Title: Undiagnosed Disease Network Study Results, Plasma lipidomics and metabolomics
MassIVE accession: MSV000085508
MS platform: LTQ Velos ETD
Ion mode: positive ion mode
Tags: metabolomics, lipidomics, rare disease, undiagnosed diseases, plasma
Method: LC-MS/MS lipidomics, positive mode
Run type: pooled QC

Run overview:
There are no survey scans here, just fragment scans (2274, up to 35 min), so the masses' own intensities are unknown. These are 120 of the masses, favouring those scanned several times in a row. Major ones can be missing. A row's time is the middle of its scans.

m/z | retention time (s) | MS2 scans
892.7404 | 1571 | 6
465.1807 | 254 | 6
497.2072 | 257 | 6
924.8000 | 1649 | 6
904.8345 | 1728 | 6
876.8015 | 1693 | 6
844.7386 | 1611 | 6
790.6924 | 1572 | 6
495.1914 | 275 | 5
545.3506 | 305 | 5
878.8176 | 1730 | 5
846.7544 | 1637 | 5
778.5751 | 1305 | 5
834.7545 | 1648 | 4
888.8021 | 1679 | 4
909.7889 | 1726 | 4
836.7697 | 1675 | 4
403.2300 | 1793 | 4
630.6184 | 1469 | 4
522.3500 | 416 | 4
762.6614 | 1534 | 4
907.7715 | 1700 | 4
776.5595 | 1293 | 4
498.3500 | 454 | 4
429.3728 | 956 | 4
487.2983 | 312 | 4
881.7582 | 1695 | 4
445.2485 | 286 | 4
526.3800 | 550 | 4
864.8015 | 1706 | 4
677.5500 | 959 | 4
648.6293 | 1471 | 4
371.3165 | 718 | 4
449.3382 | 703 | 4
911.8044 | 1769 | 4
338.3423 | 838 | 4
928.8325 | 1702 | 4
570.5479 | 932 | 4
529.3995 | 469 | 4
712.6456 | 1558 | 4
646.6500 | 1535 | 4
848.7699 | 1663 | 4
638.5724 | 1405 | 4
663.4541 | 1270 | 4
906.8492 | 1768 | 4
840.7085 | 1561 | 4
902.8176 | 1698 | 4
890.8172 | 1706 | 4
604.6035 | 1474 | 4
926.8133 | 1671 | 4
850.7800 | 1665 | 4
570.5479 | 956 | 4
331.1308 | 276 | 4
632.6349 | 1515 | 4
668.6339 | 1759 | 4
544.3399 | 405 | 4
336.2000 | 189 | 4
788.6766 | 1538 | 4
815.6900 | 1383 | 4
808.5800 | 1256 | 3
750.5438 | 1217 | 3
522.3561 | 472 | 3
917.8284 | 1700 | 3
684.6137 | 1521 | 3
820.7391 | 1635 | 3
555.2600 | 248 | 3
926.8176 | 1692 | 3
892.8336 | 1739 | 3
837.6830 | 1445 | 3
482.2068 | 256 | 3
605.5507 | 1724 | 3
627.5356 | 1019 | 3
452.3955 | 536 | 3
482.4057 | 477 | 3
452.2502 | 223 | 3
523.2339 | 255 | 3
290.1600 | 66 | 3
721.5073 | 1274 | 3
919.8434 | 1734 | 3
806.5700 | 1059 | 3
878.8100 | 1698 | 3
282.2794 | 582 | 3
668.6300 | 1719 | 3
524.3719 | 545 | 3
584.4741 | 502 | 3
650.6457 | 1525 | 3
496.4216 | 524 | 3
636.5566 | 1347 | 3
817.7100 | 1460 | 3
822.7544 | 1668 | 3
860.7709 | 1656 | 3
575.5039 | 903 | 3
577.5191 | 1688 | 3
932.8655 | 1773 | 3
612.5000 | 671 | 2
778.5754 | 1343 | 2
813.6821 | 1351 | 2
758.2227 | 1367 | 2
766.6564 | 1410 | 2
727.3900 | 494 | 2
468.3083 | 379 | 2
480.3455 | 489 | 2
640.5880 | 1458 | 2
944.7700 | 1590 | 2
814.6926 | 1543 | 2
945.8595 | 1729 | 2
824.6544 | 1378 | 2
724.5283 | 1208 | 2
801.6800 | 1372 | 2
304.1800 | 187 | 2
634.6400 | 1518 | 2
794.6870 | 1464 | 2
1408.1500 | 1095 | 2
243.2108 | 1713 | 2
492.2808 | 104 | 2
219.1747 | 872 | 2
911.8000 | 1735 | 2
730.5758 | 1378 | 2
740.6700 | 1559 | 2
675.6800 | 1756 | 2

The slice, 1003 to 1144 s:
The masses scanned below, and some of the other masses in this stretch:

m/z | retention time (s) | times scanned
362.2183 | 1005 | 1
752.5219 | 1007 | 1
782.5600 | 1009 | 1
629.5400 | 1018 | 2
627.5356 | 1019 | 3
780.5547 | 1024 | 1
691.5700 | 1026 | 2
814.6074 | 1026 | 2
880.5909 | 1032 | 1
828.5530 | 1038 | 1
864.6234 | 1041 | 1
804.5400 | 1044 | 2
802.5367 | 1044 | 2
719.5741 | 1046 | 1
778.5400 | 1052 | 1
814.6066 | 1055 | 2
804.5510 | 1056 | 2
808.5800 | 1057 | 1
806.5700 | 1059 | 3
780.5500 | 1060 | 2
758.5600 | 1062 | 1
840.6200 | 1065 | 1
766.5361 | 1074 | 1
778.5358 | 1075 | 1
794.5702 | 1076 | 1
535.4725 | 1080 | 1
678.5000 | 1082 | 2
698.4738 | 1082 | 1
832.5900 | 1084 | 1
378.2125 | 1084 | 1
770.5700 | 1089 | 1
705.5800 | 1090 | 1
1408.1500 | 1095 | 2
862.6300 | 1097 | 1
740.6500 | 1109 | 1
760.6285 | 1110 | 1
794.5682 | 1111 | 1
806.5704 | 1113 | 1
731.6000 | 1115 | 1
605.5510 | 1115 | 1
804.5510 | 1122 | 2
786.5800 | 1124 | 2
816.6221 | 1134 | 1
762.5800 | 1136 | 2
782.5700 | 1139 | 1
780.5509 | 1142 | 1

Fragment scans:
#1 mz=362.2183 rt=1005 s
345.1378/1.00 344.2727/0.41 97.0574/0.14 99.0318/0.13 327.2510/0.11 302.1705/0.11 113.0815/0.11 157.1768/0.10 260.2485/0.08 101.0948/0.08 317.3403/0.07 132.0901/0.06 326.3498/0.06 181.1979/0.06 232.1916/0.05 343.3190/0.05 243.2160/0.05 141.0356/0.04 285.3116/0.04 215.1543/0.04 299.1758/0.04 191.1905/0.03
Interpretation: Tentative composition C17H32NO7+. This scan alone may not settle the call.

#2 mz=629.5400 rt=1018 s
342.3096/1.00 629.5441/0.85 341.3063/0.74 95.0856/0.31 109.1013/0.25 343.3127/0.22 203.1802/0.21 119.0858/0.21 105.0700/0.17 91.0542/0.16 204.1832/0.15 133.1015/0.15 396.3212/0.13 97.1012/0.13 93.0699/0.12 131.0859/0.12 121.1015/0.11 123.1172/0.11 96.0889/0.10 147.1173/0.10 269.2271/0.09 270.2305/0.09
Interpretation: Fragments with one fitting formula: 147.1173 C11H15+, 133.1015 C10H13+, 131.0859 C10H11+, 123.1172 C9H15+, 121.1015 C9H13+, 119.0858 C9H11+, 109.1013 C8H13+, 105.0700 C8H9+, 97.1012 C7H13+, 95.0856 C7H11+, 93.0699 C7H9+, 91.0542 C7H7+. Commonly read as 91.0542 (benzyl or tropylium), though other structures fit. No confident formula. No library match.

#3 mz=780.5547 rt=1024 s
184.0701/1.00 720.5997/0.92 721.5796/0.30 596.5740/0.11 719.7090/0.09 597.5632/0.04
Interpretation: Tentative composition C44H79NO8P+. This scan alone may not settle the call.

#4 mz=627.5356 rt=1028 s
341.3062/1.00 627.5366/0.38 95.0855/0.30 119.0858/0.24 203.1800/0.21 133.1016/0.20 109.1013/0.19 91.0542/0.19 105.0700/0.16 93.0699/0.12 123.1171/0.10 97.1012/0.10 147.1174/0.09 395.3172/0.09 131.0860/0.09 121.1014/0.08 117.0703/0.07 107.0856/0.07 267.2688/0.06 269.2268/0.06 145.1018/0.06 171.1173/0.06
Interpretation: Tentative composition C41H71O4+.
Assigned peaks:
  m/z 91.0542 C7H7+
  m/z 93.0699 C7H9+
  m/z 95.0855 C7H11+
  m/z 97.1012 C7H13+
  m/z 105.0700 C8H9+
  m/z 107.0856 C8H11+
  m/z 109.1013 C8H13+
  m/z 117.0703 C9H9+
  m/z 119.0858 C9H11+
  m/z 121.1014 C9H13+
  m/z 123.1171 C9H15+
  m/z 131.0860 C10H11+
  m/z 133.1016 C10H13+
  m/z 145.1018 C11H13+
  m/z 147.1174 C11H15+
  m/z 171.1173 C13H15+
  m/z 203.1800 C15H23+
  m/z 267.2688 C18H35O+
  m/z 269.2268 C20H29+
  m/z 341.3062 C21H41O3+
  m/z 395.3172 C24H43O4+
  m/z 627.5366 C41H71O4+ precursor

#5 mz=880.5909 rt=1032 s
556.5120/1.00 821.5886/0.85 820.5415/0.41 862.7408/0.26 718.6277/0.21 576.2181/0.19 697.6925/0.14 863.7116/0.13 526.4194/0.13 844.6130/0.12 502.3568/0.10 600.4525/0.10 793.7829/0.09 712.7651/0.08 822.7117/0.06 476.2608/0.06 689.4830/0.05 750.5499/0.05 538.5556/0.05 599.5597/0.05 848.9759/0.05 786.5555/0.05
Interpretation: Tentative composition C45H87NO13P+.
Assigned peaks:
  m/z 538.5556 C35H72NO2+
  m/z 556.5120 C37H66NO2+
  m/z 599.5597 C37H75O5+
  m/z 821.5886 C44H86O11P+

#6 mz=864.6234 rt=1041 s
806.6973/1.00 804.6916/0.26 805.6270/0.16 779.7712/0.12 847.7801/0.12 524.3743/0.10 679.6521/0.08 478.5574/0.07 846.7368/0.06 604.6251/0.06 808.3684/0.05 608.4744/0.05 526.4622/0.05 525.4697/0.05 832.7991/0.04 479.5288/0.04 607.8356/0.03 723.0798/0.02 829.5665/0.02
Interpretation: Tentative composition C46H90NO11S+. This scan alone may not settle the call. Some main peaks are unassigned, so the spectrum may be mixed.

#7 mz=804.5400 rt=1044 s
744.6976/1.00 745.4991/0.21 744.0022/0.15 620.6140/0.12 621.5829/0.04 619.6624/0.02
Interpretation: Tentative composition C44H78NNaO8P+. What was isolated is the M+2 isotope of that ion.

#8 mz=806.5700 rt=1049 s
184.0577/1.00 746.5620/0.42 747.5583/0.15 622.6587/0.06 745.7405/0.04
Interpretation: Tentative composition C46H81NO8P+. This scan alone may not settle the call.

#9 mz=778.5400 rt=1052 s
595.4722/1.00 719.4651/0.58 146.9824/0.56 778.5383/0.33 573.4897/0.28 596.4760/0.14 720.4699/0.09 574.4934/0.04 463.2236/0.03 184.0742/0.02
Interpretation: Tentative composition C42H78NNaO8P+. Class: Glycerophospholipids.
Assigned peaks:
  m/z 146.9824 C2H5NaO4P+
  m/z 573.4897 C37H65O4+
  m/z 719.4651 C39H69NaO8P+
  m/z 778.5383 C42H78NNaO8P+ precursor

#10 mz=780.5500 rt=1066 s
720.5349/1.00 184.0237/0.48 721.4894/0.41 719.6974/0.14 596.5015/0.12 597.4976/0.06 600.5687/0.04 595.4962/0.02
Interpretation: Tentative composition C44H79NO8P+. This scan alone may not settle the call.
Assigned peaks:
  m/z 184.0237 C7H6NO5+
  m/z 596.5015 C32H71NO6P+
  m/z 720.5349 C42H75NO6P+

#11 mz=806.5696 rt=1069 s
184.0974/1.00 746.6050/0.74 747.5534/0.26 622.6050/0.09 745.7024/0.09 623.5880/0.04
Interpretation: Tentative composition C46H81NO8P+. This scan alone may not settle the call.

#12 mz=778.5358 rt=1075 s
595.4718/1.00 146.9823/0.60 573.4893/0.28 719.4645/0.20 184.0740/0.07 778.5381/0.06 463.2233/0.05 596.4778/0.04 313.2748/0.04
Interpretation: Tentative composition C42H78NNaO8P+. Class: Glycerophospholipids.
Assigned peaks:
  m/z 146.9823 C2H5NaO4P+
  m/z 463.2233 C23H37NaO6P+
  m/z 573.4893 C37H65O4+
  m/z 719.4645 C39H69NaO8P+
  m/z 778.5381 C42H78NNaO8P+ precursor

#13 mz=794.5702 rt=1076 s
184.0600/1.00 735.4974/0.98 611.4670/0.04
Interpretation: Ion C45H81NO8P+, likely [M+H]+ of C45H80NO8P; structure open. This scan alone may not settle the call.
Assigned peaks:
  m/z 184.0600 C8H10NO4+
  m/z 735.4974 C42H72O8P+

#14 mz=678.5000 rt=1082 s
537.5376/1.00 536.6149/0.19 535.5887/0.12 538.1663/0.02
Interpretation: Reads as inorganic or metal-containing ion. This scan alone may not settle the call.

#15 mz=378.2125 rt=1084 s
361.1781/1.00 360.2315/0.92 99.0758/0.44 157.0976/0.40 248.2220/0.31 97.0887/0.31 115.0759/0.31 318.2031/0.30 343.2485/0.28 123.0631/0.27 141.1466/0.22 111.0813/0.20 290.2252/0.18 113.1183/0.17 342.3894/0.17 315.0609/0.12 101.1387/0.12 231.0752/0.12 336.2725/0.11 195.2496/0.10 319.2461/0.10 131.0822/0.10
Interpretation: Fragments with one fitting formula: 157.0976 C7H13N2O2+, 131.0822 C5H11N2O2+, 115.0759 C6H11O2+, 111.0813 C7H11O+. No confident formula. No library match.

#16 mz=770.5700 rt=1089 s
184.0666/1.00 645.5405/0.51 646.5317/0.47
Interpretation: Tentative composition C43H81NO8P+. Some main peaks are unassigned, so the spectrum may be mixed.

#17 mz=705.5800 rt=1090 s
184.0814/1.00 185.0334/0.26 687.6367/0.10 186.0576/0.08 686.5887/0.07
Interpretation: Tentative composition C40H82O7P+. This scan alone may not settle the call. Some main peaks are unassigned, so the spectrum may be mixed.

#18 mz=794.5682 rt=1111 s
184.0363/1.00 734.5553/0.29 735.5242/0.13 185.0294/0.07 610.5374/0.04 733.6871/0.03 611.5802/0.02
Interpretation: Tentative composition C45H81NO8P+.
Assigned peaks:
  m/z 184.0363 C4H11NO5P+
  m/z 735.5242 C42H74NO7P+•

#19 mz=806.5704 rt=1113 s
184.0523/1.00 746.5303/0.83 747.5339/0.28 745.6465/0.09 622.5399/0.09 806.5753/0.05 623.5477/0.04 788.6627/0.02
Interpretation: Tentatively the lipid PC 38:6 (C46H80NO8P, [M+H]+).
Assigned peaks:
  m/z 622.5399 C38H72NO5+
  m/z 806.5753 C46H81NO8P+ precursor

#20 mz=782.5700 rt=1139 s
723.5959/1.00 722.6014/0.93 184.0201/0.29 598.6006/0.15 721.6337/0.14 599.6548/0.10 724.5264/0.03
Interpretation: Tentative composition C44H81NO8P+. This scan alone may not settle the call.

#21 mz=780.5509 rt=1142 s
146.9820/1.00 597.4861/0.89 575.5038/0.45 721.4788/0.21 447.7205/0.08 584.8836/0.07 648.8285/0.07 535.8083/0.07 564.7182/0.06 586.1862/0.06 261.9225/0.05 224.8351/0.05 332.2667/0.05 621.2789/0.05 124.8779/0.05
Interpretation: Ion C42H80NNaO8P+, likely [M+Na]+ of C42H80NO8P; structure open. Class: Glycerophospholipids.
Assigned peaks:
  m/z 146.9820 C2H5NaO4P+
  m/z 721.4788 C39H71NaO8P+

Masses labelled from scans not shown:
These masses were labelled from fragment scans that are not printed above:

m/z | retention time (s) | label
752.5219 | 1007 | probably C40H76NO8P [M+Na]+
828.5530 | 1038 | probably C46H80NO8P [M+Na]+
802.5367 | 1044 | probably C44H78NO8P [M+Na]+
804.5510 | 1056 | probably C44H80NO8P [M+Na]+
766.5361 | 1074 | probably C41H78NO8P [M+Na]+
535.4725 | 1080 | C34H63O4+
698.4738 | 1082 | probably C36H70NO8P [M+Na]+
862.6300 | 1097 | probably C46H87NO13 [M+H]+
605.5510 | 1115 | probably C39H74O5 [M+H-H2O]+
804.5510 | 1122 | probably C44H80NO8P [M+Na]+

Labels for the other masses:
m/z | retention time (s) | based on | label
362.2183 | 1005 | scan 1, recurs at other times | tentatively C17H32NO7+ (perhaps background, or a peak's tail)
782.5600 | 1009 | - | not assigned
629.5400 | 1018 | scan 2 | not assigned
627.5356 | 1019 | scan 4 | tentatively C41H71O4+
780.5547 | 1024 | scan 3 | tentatively C44H79NO8P+
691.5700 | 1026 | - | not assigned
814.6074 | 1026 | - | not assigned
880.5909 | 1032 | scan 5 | tentatively C45H87NO13P+
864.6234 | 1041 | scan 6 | tentatively C46H90NO11S+ (the spectrum may be mixed)
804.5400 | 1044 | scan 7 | perhaps an isotope peak of C44H78NNaO8P+
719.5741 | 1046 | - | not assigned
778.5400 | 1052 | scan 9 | tentatively C42H78NNaO8P+
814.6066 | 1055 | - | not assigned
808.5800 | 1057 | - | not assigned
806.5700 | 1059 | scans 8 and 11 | tentatively C46H81NO8P+
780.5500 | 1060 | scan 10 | tentatively C44H79NO8P+
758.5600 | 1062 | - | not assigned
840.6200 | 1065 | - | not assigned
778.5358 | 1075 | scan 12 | tentatively C42H78NNaO8P+
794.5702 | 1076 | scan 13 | probably C45H80NO8P [M+H]+
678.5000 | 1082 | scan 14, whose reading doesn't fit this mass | not assigned
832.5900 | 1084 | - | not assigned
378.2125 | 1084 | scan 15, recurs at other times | not assigned (perhaps background, or a peak's tail)
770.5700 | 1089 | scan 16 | tentatively C43H81NO8P+ (the spectrum may be mixed)
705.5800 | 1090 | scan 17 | tentatively C40H82O7P+ (the spectrum may be mixed)
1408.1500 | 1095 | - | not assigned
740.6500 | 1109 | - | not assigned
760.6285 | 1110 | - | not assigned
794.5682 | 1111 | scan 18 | tentatively C45H81NO8P+
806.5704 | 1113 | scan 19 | tentatively PC 38:6, C46H80NO8P [M+H]+
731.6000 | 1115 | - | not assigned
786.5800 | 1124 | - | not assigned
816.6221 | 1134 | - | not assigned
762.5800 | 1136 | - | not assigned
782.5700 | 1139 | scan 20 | tentatively C44H81NO8P+
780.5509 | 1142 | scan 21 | probably C42H80NO8P [M+Na]+